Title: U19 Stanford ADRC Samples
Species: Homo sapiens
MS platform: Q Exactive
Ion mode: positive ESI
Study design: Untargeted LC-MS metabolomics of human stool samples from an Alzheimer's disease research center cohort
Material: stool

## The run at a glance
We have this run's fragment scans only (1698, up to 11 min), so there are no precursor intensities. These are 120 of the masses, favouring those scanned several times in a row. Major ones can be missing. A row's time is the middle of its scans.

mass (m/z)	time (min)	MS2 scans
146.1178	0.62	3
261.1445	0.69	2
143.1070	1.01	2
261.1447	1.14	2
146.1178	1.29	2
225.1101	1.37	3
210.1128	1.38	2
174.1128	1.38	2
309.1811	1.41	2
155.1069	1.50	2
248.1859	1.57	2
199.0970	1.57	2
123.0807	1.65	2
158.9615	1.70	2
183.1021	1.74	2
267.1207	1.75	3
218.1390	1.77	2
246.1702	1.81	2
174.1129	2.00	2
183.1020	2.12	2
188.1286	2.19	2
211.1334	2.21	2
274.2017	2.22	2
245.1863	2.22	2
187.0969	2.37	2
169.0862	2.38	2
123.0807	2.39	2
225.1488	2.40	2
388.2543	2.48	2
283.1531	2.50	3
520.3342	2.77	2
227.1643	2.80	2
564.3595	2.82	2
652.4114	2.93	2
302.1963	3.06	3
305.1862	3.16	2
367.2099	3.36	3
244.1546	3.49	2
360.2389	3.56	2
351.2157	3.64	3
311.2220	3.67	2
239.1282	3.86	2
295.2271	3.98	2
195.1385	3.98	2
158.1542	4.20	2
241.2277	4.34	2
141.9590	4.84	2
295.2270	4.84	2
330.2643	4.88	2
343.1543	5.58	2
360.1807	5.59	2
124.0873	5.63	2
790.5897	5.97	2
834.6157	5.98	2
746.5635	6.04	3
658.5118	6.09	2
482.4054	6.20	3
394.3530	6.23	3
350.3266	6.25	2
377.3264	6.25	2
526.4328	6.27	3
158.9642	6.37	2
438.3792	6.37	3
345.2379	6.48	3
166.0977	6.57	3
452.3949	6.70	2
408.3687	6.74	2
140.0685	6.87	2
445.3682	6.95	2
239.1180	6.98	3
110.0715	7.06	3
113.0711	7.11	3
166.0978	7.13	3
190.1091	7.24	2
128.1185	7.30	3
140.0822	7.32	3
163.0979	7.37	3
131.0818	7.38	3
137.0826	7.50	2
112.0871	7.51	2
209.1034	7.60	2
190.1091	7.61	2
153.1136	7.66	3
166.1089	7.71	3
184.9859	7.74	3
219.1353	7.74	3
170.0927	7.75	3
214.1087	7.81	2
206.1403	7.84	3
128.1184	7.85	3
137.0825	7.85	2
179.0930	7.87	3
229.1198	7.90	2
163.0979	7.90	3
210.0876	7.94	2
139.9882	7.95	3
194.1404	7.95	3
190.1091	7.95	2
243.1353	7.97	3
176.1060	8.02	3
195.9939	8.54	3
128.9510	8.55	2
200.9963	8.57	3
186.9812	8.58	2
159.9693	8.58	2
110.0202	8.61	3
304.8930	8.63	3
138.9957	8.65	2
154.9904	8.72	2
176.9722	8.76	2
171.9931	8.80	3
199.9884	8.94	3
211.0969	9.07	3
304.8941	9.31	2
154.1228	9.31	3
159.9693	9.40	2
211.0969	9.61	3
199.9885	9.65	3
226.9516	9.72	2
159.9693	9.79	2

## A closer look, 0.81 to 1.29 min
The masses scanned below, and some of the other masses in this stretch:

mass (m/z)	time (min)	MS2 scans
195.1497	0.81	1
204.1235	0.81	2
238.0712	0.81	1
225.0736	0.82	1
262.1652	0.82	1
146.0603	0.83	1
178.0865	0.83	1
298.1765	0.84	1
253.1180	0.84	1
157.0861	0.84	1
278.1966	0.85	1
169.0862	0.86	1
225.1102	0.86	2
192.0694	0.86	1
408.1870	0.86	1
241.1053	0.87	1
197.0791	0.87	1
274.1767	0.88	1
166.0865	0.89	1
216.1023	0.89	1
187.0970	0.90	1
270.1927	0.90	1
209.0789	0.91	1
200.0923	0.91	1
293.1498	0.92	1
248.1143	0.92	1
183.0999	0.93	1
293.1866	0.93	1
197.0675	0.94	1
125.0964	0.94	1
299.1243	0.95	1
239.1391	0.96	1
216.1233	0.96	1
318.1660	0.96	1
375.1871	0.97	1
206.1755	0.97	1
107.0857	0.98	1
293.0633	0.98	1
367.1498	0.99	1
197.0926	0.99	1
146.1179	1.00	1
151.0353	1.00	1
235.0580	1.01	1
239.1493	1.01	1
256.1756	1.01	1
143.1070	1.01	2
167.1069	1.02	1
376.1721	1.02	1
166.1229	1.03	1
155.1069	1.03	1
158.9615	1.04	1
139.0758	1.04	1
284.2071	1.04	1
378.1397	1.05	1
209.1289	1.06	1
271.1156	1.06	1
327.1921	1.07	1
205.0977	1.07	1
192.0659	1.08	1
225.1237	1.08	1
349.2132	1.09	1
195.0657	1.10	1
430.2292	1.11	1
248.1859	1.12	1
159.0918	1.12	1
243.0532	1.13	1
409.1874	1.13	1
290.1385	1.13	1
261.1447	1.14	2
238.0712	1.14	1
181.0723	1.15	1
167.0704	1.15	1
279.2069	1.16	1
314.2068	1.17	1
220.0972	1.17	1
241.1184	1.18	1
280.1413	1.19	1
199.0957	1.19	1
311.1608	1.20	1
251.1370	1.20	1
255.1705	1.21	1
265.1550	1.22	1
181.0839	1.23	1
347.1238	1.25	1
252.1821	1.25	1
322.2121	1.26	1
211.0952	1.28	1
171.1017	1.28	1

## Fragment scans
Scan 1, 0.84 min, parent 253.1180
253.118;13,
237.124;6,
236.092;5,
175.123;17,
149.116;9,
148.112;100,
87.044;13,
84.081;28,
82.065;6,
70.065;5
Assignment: Ion formula probably C12H17N2O4+. Confidence 0.76.
Annotated peaks:
- 70.065 = C4H8N+
- 82.065 = C5H8N+
- 84.081 = C5H10N+
- 87.044 = C4H7O2+
- 148.112 = C10H14N+
- 175.123 = C11H15N2+
- 236.092 = C12H14NO4+
- 253.118 = C12H17N2O4+ (precursor)

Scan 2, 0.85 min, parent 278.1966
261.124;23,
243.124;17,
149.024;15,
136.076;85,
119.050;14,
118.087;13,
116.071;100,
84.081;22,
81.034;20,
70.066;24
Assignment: Ion formula probably C13H28NO5+. Confidence 0.57.
Annotated peaks:
- 70.066 = C4H8N+
- 81.034 = C5H5O+
- 84.081 = C5H10N+
- 116.071 = C5H10NO2+
- 118.087 = C5H12NO2+
- 119.050 = C8H7O+
- 136.076 = C8H10NO+

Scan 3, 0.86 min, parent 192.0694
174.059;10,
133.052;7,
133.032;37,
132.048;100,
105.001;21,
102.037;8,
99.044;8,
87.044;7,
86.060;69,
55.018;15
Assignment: The ion is C7H14NO3S+. Confidence 0.99.
Annotated peaks:
- 55.018 = C3H3O+
- 86.060 = C4H8NO+
- 87.044 = C4H7O2+
- 99.044 = C5H7O2+
- 102.037 = C4H8NS+
- 105.001 = C3H5O2S+
- 132.048 = C5H10NOS+
- 133.032 = C5H9O2S+
- 174.059 = C7H12NO2S+

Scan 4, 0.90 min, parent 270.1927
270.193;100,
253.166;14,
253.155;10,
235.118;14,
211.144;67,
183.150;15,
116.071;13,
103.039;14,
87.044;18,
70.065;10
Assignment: Likely formula C12H23N5O2 ([M+H]+, ion C12H24N5O2+). Confidence 0.73.
Ranked candidates for C12H23N5O2 [M+H]+:
- cyclo(L-Leu-Arg), CC(C)CC1NC(=O)C(CCCNC(=N)N)NC1=O: 0.38
- CCC(C)C1NC(=O)C(CCCNC(=N)N)NC1=O (in silico): 0.04
- not listed: 0.58
Annotated peaks:
- 70.065 = C4H8N+
- 87.044 = C4H7O2+
- 116.071 = C5H10NO2+
- 183.150 = C10H19N2O+
- 211.144 = C11H19N2O2+
- 253.166 = C12H21N4O2+
- 270.193 = C12H24N5O2+ (precursor)

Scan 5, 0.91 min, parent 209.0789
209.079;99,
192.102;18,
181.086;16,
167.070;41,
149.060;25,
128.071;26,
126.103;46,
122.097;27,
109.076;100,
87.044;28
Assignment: The ion is C9H14NaO4+. This ion alone may not settle the call.

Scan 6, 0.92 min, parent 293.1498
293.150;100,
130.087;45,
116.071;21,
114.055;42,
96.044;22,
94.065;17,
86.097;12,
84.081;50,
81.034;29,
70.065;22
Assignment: Formula only (level 4): C15H20N2O4, [M+H]+.
Annotated peaks:
- 70.065 = C4H8N+
- 81.034 = C5H5O+
- 84.081 = C5H10N+
- 86.097 = C5H12N+
- 94.065 = C6H8N+
- 96.044 = C5H6NO+
- 114.055 = C5H8NO2+
- 116.071 = C5H10NO2+
- 130.087 = C6H12NO2+
- 293.150 = C15H21N2O4+ (precursor)

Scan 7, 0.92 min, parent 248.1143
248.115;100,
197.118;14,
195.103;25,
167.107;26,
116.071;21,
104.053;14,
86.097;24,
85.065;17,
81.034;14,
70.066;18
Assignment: Ion formula probably C11H14N5O2+. This scan alone may not settle the call.

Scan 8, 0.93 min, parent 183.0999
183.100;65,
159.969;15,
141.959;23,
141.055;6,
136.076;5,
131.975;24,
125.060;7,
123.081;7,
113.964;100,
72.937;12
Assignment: Likely inorganic or metal-containing ion. This scan alone may not settle the call. Confidence 0.78.

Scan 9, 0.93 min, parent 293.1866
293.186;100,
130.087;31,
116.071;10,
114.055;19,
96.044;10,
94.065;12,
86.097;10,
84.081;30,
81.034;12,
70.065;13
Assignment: The ion is C16H25N2O3+. Confidence 0.96.
Annotated peaks:
- 70.065 = C4H8N+
- 81.034 = C5H5O+
- 84.081 = C5H10N+
- 86.097 = C5H12N+
- 94.065 = C6H8N+
- 96.044 = C5H6NO+
- 114.055 = C5H8NO2+
- 116.071 = C5H10NO2+
- 130.087 = C6H12NO2+
- 293.186 = C16H25N2O3+ (precursor)

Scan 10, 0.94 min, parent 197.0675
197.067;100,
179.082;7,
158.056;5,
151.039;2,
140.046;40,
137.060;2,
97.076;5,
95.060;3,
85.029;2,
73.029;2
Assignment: Likely formula C7H8N4O3 ([M+H]+, ion C7H9N4O3+). Confidence 0.90.
Ranked candidates for C7H8N4O3 [M+H]+:
- 1,7-dimethyluric acid, Cn1c(=O)[nH]c2[nH]c(=O)n(C)c2c1=O: 0.35
- not listed: 0.65
Annotated peaks:
- 73.029 = C3H5O2+
- 85.029 = C4H5O2+
- 95.060 = C5H7N2+
- 97.076 = C5H9N2+
- 140.046 = C5H6N3O2+
- 158.056 = C5H8N3O3+
- 197.067 = C7H9N4O3+ (precursor)

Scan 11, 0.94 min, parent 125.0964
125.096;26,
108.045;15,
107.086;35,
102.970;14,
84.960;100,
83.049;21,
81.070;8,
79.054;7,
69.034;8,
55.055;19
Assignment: Likely formula C8H12O ([M+H]+, ion C8H13O+). Much of the strong signal is not assigned to this ion.

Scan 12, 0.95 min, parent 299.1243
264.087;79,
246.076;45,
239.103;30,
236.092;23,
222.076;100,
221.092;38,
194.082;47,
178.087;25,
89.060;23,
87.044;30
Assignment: Ion formula probably C13H19N2O6+. Confidence 0.74.
Ranked candidates for C13H15NO6 [M+NH4]+:
- O=C(O)CCc1cc(O)c2n(c1=O)C(C(=O)O)CCC2: 0.16
- not listed: 0.84
Annotated peaks:
- 87.044 = C4H7O2+
- 89.060 = C4H9O2+
- 178.087 = C10H12NO2+
- 194.082 = C10H12NO3+
- 221.092 = C11H13N2O3+
- 222.076 = C11H12NO4+
- 236.092 = C12H14NO4+
- 239.103 = C11H15N2O4+
- 246.076 = C13H12NO4+
- 264.087 = C13H14NO5+

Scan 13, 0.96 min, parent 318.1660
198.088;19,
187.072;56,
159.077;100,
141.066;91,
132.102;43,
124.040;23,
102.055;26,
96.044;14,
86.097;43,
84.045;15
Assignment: [M+H]+ of C13H23N3O6; a weak lead is Gly-Glu-Leu, CC(C)CC(NC(=O)C(CCC(=O)O)NC(=O)CN)C(=O)O or something close to it. Confidence 0.51. Class: Carboxylic acids and derivatives.
Ranked candidates for C13H23N3O6 [M+H]+:
- Gly-Glu-Leu, CC(C)CC(NC(=O)C(CCC(=O)O)NC(=O)CN)C(=O)O: 0.33
- Gly-Glu-Ile, CCC(C)C(NC(=O)C(CCC(=O)O)NC(=O)CN)C(=O)O: 0.09
- not listed: 0.58
Annotated peaks:
- 84.045 = C4H6NO+
- 86.097 = C5H12N+
- 96.044 = C5H6NO+
- 102.055 = C4H8NO2+
- 124.040 = C6H6NO2+
- 132.102 = C6H14NO2+
- 141.066 = C6H9N2O2+
- 159.077 = C6H11N2O3+
- 187.072 = C7H11N2O4+
- 198.088 = C8H12N3O3+

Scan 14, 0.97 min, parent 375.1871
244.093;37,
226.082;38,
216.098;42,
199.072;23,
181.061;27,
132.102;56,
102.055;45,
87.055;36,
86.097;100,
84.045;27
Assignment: [M+H]+ of C15H26N4O7; a weak lead is Asn-Glu-Ile, CCC(C)C(NC(=O)C(CCC(=O)O)NC(=O)C(N)CC(N)=O)C(=O)O or something close to it. Confidence 0.52.
Ranked candidates for C15H26N4O7 [M+H]+:
- Asn-Glu-Ile, CCC(C)C(NC(=O)C(CCC(=O)O)NC(=O)C(N)CC(N)=O)C(=O)O: 0.34
- Asn-Glu-Leu, CC(C)CC(NC(=O)C(CCC(=O)O)NC(=O)C(N)CC(N)=O)C(=O)O: 0.03
- not listed: 0.63
Annotated peaks:
- 84.045 = C4H6NO+
- 86.097 = C5H12N+
- 87.055 = C3H7N2O+
- 102.055 = C4H8NO2+
- 132.102 = C6H14NO2+
- 181.061 = C8H9N2O3+
- 199.072 = C8H11N2O4+
- 216.098 = C8H14N3O4+
- 226.082 = C9H12N3O4+
- 244.093 = C9H14N3O5+

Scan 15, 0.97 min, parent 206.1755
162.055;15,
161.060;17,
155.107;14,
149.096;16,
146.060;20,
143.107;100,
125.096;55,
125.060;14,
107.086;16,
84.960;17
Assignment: Likely formula C10H20O3 ([M+NH4]+, ion C10H24NO3+). Confidence 0.86.
Annotated peaks:
- 107.086 = C8H11+
- 125.096 = C8H13O+
- 143.107 = C8H15O2+

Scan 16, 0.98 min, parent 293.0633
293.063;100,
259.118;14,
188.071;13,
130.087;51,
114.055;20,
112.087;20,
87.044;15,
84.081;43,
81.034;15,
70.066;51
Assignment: Fragments with one fitting formula: 130.087 C6H12NO2+, 114.055 C5H8NO2+, 112.087 C5H10N3+, 87.044 C4H7O2+, 84.081 C5H10N+, 81.034 C5H5O+, 70.066 C4H8N+. Formula: undetermined. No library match.

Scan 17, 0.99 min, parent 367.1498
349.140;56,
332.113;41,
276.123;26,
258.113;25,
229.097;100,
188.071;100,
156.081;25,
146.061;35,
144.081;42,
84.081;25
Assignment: [M+H]+ of C17H22N2O7; best candidate, uncertain: 1-beta-D-Glucopyranosyl-L-tryptophan, NC(Cc1cn(C2OC(CO)C(O)C(O)C2O)c2ccccc12)C(=O)O. Confidence 0.65. Class: Nucleoside and nucleotide analogues.
Ranked candidates for C17H22N2O7 [M+H]+:
- 1-beta-D-Glucopyranosyl-L-tryptophan, NC(Cc1cn(C2OC(CO)C(O)C(O)C2O)c2ccccc12)C(=O)O: 0.65
- Tryptophan 2-C-mannoside, NC(Cc1c(C2OC(CO)C(O)C(O)C2O)[nH]c2ccccc12)C(=O)O: 0.09
- not listed: 0.26
Annotated peaks:
- 84.081 = C5H10N+
- 144.081 = C10H10N+
- 146.061 = C9H8NO+
- 156.081 = C11H10N+
- 188.071 = C11H10NO2+
- 229.097 = C13H13N2O2+
- 258.113 = C15H16NO3+
- 276.123 = C15H18NO4+
- 332.113 = C17H18NO6+
- 349.140 = C17H21N2O6+

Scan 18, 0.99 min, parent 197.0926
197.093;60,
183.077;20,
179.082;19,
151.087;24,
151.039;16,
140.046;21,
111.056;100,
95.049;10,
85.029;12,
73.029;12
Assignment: The ion is C9H13N2O3+. Confidence 0.98.
Annotated peaks:
- 73.029 = C3H5O2+
- 85.029 = C4H5O2+
- 95.049 = C6H7O+
- 111.056 = C5H7N2O+
- 151.039 = C8H7O3+
- 151.087 = C8H11N2O+
- 179.082 = C9H11N2O2+
- 183.077 = C8H11N2O3+
- 197.093 = C9H13N2O3+ (precursor)

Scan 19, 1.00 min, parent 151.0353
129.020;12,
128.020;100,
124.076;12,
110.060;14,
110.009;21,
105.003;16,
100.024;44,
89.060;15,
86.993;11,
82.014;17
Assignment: Reads as magnesium adduct ion (MgC5H7N2O2+). Confidence 0.79.

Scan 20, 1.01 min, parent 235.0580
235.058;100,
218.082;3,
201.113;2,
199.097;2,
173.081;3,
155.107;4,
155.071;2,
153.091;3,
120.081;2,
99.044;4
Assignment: Fragments with one fitting formula: 155.071 C8H11O3+, 99.044 C5H7O2+. Formula: undetermined. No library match.

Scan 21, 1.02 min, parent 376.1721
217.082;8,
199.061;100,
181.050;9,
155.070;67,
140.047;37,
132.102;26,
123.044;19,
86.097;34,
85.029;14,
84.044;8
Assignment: Likely formula C15H25N3O8 ([M+H]+, ion C15H26N3O8+). Confidence 0.94. Class: Polypeptides.
Annotated peaks:
- 84.044 = C4H6NO+
- 85.029 = C4H5O2+
- 86.097 = C5H12N+
- 123.044 = C7H7O2+
- 132.102 = C6H14NO2+
- 140.047 = C7H8O3+•
- 155.070 = C8H11O3+
- 181.050 = C9H9O4+
- 199.061 = C9H11O5+
- 217.082 = C8H13N2O5+

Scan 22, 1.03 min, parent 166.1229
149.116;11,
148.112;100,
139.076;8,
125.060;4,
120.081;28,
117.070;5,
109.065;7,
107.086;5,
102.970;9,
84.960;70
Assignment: The ion is C10H16NO+. Confidence 1.00. Class: Benzene and substituted derivatives.
Annotated peaks:
- 107.086 = C8H11+
- 109.065 = C7H9O+
- 117.070 = C9H9+
- 120.081 = C8H10N+
- 148.112 = C10H14N+

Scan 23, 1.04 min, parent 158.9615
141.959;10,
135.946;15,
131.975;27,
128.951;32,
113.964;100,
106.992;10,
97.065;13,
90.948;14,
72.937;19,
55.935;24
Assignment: Likely salt cluster ion. Confidence 0.80.

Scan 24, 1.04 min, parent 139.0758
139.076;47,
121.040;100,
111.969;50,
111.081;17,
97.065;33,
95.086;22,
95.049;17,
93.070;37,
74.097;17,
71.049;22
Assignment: The ion is C8H11O2+. This scan alone may not settle the call.

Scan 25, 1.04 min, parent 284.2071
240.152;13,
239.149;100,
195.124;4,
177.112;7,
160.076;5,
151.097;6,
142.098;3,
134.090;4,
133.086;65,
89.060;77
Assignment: [M+NH4]+ of C12H26O6; best candidate, uncertain: 3,6,9,12,15-Pentaoxaheptadecan-1-ol, CCOCCOCCOCCOCCOCCO. Confidence 0.54. Class: Organooxygen compounds.
Ranked candidates for C12H26O6 [M+NH4]+:
- 3,6,9,12,15-Pentaoxaheptadecan-1-ol, CCOCCOCCOCCOCCOCCO: 0.54
- not listed: 0.46
Annotated peaks:
- 89.060 = C4H9O2+
- 133.086 = C6H13O3+
- 151.097 = C6H15O4+
- 239.149 = C10H23O6+

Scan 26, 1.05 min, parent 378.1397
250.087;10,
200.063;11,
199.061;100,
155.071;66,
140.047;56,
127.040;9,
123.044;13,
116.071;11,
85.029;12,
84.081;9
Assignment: Likely Glucosyringic acid, COc1cc(C(=O)O)cc(OC)c1OC1OC(CO)C(O)C(O)C1O or a close isomer (C15H20O10, [M+NH4]+). Confidence 0.90. Class: Tannins.
Ranked candidates for C15H20O10 [M+NH4]+:
- Glucosyringic acid, COc1cc(C(=O)O)cc(OC)c1OC1OC(CO)C(O)C(O)C1O: 0.38
- Benzoic acid + 1O, 2MeO, O-Hex, COc1cc(C(=O)OC2OC(CO)C(O)C(O)C2O)cc(OC)c1O: 0.12
- not listed: 0.50
Annotated peaks:
- 85.029 = C4H5O2+
- 123.044 = C7H7O2+
- 127.040 = C6H7O3+
- 140.047 = C7H8O3+•
- 155.071 = C8H11O3+
- 199.061 = C9H11O5+

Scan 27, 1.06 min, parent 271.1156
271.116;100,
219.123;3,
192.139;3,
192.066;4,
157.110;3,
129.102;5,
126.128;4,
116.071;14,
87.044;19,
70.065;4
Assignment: Fragments with one fitting formula: 129.102 C6H13N2O+, 116.071 C5H10NO2+, 87.044 C4H7O2+, 70.065 C4H8N+. Formula: undetermined. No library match.

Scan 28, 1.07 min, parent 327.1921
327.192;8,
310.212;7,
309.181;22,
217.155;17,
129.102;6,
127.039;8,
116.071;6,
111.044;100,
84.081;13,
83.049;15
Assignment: Likely formula C16H26N2O5 ([M+H]+, ion C16H27N2O5+). Confidence 0.95.
Ranked candidates for C16H26N2O5 [M+H]+:
- CCN(CC)C1C2OCC(O2)C(NCc2ccc(CO)o2)C1O: 0.21
- not listed: 0.79
Annotated peaks:
- 83.049 = C5H7O+
- 84.081 = C5H10N+
- 111.044 = C6H7O2+
- 116.071 = C5H10NO2+
- 127.039 = C6H7O3+
- 129.102 = C6H13N2O+
- 217.155 = C10H21N2O3+
- 309.181 = C16H25N2O4+
- 327.192 = C16H27N2O5+ (precursor)

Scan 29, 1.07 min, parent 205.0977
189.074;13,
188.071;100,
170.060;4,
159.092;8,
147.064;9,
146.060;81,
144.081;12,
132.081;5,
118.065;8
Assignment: C11H12N2O2, seen as [M+H]+. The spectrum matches Tryptophan, NC(Cc1c[nH]c2ccccc12)C(=O)O (MSI level 2). Could also be O=C(O)CNCc1c[nH]c2ccccc12. (Indoles and derivatives).
Annotated peaks:
- 118.065 = C8H8N+
- 132.081 = C9H10N+
- 144.081 = C10H10N+
- 146.060 = C9H8NO+
- 159.092 = C10H11N2+
- 170.060 = C11H8NO+
- 188.071 = C11H10NO2+

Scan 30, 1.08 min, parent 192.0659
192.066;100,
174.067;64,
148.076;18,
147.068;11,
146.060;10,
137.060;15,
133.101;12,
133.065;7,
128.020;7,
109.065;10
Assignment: Ion formula probably C10H10NO3+. May be an in-source fragment.

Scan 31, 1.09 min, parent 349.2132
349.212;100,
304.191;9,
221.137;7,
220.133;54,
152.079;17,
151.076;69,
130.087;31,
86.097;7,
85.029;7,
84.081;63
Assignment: Ion formula probably C19H29N2O4+. This ion alone may not settle the call. Confidence 0.57.
Annotated peaks:
- 84.081 = C5H10N+
- 85.029 = C4H5O2+
- 86.097 = C5H12N+
- 130.087 = C6H12NO2+
- 151.076 = C9H11O2+
- 220.133 = C13H18NO2+
- 304.191 = C18H26NO3+
- 349.212 = C19H29N2O4+ (precursor)

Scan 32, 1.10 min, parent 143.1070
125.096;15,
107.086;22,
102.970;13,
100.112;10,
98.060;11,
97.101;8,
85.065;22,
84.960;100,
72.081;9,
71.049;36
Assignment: Likely formula C8H14O2 ([M+H]+, ion C8H15O2+). Much of the strong signal is not assigned to this ion.

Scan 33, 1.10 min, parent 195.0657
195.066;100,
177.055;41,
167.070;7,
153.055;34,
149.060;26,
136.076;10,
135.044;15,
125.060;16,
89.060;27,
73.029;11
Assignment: Likely formula C10H10O4 ([M+H]+, ion C10H11O4+). Confidence 0.96.
Annotated peaks:
- 73.029 = C3H5O2+
- 125.060 = C7H9O2+
- 135.044 = C8H7O2+
- 149.060 = C9H9O2+
- 153.055 = C8H9O3+
- 167.070 = C9H11O3+
- 177.055 = C10H9O3+
- 195.066 = C10H11O4+ (precursor)

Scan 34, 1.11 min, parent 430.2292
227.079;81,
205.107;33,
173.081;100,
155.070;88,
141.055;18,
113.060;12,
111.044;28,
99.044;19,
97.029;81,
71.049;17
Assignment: The ion is C17H36NO11+. Confidence 0.98. Class: Organooxygen compounds.
Annotated peaks:
- 71.049 = C4H7O+
- 97.029 = C5H5O2+
- 99.044 = C5H7O2+
- 111.044 = C6H7O2+
- 113.060 = C6H9O2+
- 141.055 = C7H9O3+
- 155.070 = C8H11O3+
- 173.081 = C8H13O4+
- 205.107 = C9H17O5+
- 227.079 = C10H13NO5+•

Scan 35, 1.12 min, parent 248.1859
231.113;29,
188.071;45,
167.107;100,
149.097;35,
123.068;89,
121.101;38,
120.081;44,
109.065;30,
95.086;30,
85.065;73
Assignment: Ion formula probably C12H26NO4+. Confidence 0.82.
Annotated peaks:
- 85.065 = C5H9O+
- 95.086 = C7H11+
- 109.065 = C7H9O+
- 120.081 = C8H10N+
- 121.101 = C9H13+
- 123.068 = C7H9NO+•
- 149.097 = C10H13O+
- 167.107 = C10H15O2+

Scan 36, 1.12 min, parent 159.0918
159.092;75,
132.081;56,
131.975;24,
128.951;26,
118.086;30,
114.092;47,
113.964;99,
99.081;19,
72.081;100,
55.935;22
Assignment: Ion formula probably C10H11N2+. Much of the strong signal is not assigned to this ion.

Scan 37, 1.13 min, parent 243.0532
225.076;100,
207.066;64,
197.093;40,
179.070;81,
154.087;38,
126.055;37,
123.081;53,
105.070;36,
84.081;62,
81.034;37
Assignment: Comes out with scan 29, and together they fit one molecule, C11H12N2O2, as [M+H]+ there and [M+K]+ here. From this scan alone: Fragments with one fitting formula: 154.087 C8H12NO2+, 126.055 C6H8NO2+, 123.081 C8H11O+, 105.070 C8H9+, 84.081 C5H10N+, 81.034 C5H5O+. Formula: undetermined. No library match.

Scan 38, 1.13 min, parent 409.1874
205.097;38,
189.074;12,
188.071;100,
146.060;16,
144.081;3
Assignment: Elutes with scan 29, and the two masses fit one molecule, C11H12N2O2, as [M+H]+ there and [2M+H]+ here. So this ion is probably C22H25N4O4+.
Annotated peaks:
- 146.060 = C9H8NO+
- 188.071 = C11H10NO2+
- 205.097 = C11H13N2O2+

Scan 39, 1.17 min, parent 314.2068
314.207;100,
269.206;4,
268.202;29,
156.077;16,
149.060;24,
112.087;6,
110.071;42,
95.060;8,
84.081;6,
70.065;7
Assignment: The ion is C15H28N3O4+. Confidence 0.99. Class: Carboxylic acids and derivatives.
Annotated peaks:
- 70.065 = C4H8N+
- 84.081 = C5H10N+
- 95.060 = C5H7N2+
- 110.071 = C5H8N3+
- 112.087 = C5H10N3+
- 149.060 = C9H9O2+
- 156.077 = C6H10N3O2+
- 268.202 = C14H26N3O2+
- 314.207 = C15H28N3O4+ (precursor)

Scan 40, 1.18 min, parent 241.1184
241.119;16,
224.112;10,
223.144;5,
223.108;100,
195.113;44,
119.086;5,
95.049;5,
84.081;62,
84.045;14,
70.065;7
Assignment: Likely formula C11H16N2O4 ([M+H]+, ion C11H17N2O4+). Confidence 0.84.
Annotated peaks:
- 70.065 = C4H8N+
- 84.045 = C4H6NO+
- 84.081 = C5H10N+
- 95.049 = C6H7O+
- 119.086 = C9H11+
- 195.113 = C10H15N2O2+
- 223.108 = C11H15N2O3+
- 241.119 = C11H17N2O4+ (precursor)

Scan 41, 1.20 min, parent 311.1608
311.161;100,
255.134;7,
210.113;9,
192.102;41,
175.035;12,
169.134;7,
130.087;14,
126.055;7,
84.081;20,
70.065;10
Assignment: Likely formula C15H22N2O5 ([M+H]+, ion C15H23N2O5+). Confidence 0.71. Class: Carboxylic acids and derivatives.
Annotated peaks:
- 70.065 = C4H8N+
- 84.081 = C5H10N+
- 126.055 = C6H8NO2+
- 130.087 = C6H12NO2+
- 169.134 = C9H17N2O+
- 175.035 = C5H7N2O5+
- 192.102 = C11H14NO2+
- 210.113 = C11H16NO3+
- 255.134 = C12H19N2O4+
- 311.161 = C15H23N2O5+ (precursor)

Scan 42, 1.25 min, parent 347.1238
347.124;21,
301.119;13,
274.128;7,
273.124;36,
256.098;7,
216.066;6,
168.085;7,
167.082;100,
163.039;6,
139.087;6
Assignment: Likely formula C17H18N2O6 ([M+H]+, ion C17H19N2O6+). Confidence 0.96.
Annotated peaks:
- 139.087 = C7H11N2O+
- 163.039 = C9H7O3+
- 167.082 = C8H11N2O2+
- 216.066 = C12H10NO3+
- 256.098 = C15H14NO3+
- 273.124 = C15H17N2O3+
- 301.119 = C16H17N2O4+
- 347.124 = C17H19N2O6+ (precursor)

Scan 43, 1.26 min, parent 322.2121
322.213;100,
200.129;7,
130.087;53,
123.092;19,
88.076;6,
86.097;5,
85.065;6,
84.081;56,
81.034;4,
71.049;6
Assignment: Ion formula probably C17H28N3O3+. Confidence 0.69.
Annotated peaks:
- 71.049 = C4H7O+
- 81.034 = C5H5O+
- 84.081 = C5H10N+
- 85.065 = C5H9O+
- 86.097 = C5H12N+
- 88.076 = C4H10NO+
- 123.092 = C7H11N2+
- 130.087 = C6H12NO2+
- 200.129 = C10H18NO3+
- 322.213 = C17H28N3O3+ (precursor)

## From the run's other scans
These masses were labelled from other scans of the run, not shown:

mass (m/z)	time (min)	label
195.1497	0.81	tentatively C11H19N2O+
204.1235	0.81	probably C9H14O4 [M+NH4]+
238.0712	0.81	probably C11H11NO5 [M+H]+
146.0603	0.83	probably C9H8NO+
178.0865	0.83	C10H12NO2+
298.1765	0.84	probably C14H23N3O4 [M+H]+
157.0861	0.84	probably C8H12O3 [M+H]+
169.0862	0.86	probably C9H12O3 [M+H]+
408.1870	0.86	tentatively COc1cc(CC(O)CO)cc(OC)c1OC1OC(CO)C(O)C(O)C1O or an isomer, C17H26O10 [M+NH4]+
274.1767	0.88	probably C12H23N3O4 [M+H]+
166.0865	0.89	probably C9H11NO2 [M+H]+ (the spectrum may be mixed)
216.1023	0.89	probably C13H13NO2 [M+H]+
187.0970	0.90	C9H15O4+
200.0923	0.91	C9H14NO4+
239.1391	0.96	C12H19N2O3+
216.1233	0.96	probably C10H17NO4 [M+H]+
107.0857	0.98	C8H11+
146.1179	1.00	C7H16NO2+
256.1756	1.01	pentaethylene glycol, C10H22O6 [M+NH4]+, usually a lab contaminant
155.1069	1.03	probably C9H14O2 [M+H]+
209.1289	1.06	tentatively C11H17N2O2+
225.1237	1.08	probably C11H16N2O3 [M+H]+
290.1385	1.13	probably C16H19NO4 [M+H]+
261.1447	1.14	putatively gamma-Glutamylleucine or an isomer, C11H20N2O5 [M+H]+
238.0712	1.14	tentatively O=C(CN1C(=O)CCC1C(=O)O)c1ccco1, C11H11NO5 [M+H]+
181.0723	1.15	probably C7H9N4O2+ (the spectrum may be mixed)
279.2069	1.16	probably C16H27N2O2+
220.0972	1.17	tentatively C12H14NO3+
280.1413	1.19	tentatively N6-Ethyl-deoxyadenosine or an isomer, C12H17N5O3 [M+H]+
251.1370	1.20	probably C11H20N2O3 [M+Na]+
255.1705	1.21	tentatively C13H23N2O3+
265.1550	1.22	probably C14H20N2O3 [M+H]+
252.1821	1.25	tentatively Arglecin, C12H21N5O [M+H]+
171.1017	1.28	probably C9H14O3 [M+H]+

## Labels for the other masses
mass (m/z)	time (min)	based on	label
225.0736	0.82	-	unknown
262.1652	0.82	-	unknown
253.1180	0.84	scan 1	tentatively C12H17N2O4+
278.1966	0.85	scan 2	tentatively C13H28NO5+
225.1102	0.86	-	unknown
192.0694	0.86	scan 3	C7H14NO3S+
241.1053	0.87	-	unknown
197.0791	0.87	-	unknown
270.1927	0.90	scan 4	probably C12H23N5O2 [M+H]+
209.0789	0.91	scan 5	probably C9H14NaO4+
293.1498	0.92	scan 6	probably C15H20N2O4 [M+H]+
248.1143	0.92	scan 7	tentatively C11H14N5O2+
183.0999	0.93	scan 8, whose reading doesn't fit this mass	unknown
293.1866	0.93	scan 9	C16H25N2O3+
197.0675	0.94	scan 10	probably C7H8N4O3 [M+H]+
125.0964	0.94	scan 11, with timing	probably [M+H-H2O]+ of the molecule that gives 143.1070 (C8H14O2)
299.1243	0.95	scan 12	tentatively C13H19N2O6+
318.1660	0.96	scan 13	tentatively Gly-Glu-Leu or an isomer, C13H23N3O6 [M+H]+
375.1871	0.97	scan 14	tentatively Asn-Glu-Ile or an isomer, C15H26N4O7 [M+H]+
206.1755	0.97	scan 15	probably C10H20O3 [M+NH4]+
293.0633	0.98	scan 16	unknown
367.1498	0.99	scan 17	tentatively 1-beta-D-Glucopyranosyl-L-tryptophan, C17H22N2O7 [M+H]+
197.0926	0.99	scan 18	C9H13N2O3+
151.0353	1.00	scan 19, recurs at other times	probably a magnesium adduct ion (perhaps background, or a peak's tail)
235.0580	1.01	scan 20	unknown
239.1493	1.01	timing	probably [M+H]+ of the molecule that gives 256.1756 (pentaethylene glycol), usually a lab contaminant
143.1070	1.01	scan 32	probably C8H14O2 [M+H]+ (the spectrum may be mixed)
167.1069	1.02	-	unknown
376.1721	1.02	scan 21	probably C15H25N3O8 [M+H]+
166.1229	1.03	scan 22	C10H16NO+
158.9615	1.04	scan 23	probably a salt cluster ion
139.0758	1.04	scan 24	probably C8H11O2+
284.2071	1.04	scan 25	tentatively 3,6,9,12,15-Pentaoxaheptadecan-1-ol, C12H26O6 [M+NH4]+, usually a lab contaminant
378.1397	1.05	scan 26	likely Glucosyringic acid or an isomer, C15H20O10 [M+NH4]+
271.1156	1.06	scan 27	unknown
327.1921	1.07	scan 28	probably C16H26N2O5 [M+H]+
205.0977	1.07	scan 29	putatively Tryptophan or an isomer, C11H12N2O2 [M+H]+
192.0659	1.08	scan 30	tentatively C10H10NO3+
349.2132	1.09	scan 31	tentatively C19H29N2O4+
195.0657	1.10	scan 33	probably C10H10O4 [M+H]+
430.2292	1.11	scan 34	C17H36NO11+
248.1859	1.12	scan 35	tentatively C12H26NO4+
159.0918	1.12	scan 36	tentatively C10H11N2+ (the spectrum may be mixed)
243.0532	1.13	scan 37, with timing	probably [M+K]+ of the molecule that gives 205.0977 (putatively Tryptophan or an isomer)
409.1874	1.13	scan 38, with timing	probably [2M+H]+ of the molecule that gives 205.0977 (putatively Tryptophan or an isomer)
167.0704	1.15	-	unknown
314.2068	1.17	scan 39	C15H28N3O4+
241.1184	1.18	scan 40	probably C11H16N2O4 [M+H]+
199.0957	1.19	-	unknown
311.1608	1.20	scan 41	probably C15H22N2O5 [M+H]+
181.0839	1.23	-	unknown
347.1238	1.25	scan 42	probably C17H18N2O6 [M+H]+
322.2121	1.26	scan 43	tentatively C17H28N3O3+
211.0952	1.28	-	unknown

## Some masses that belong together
- At 1.01 min, 2 masses probably come from one molecule, pentaethylene glycol (C10H22O6), usually a lab contaminant: 256.1756 [M+NH4]+ and 239.1493 [M+H]+.
- At 1.01 min, 2 masses probably come from one molecule, C8H14O2: 143.1070 [M+H]+ and 125.0964 [M+H-H2O]+.
- At 1.07 min, 3 masses probably come from one molecule, putatively Tryptophan or an isomer (C11H12N2O2): 205.0977 [M+H]+, 243.0532 [M+K]+ and 409.1874 [2M+H]+.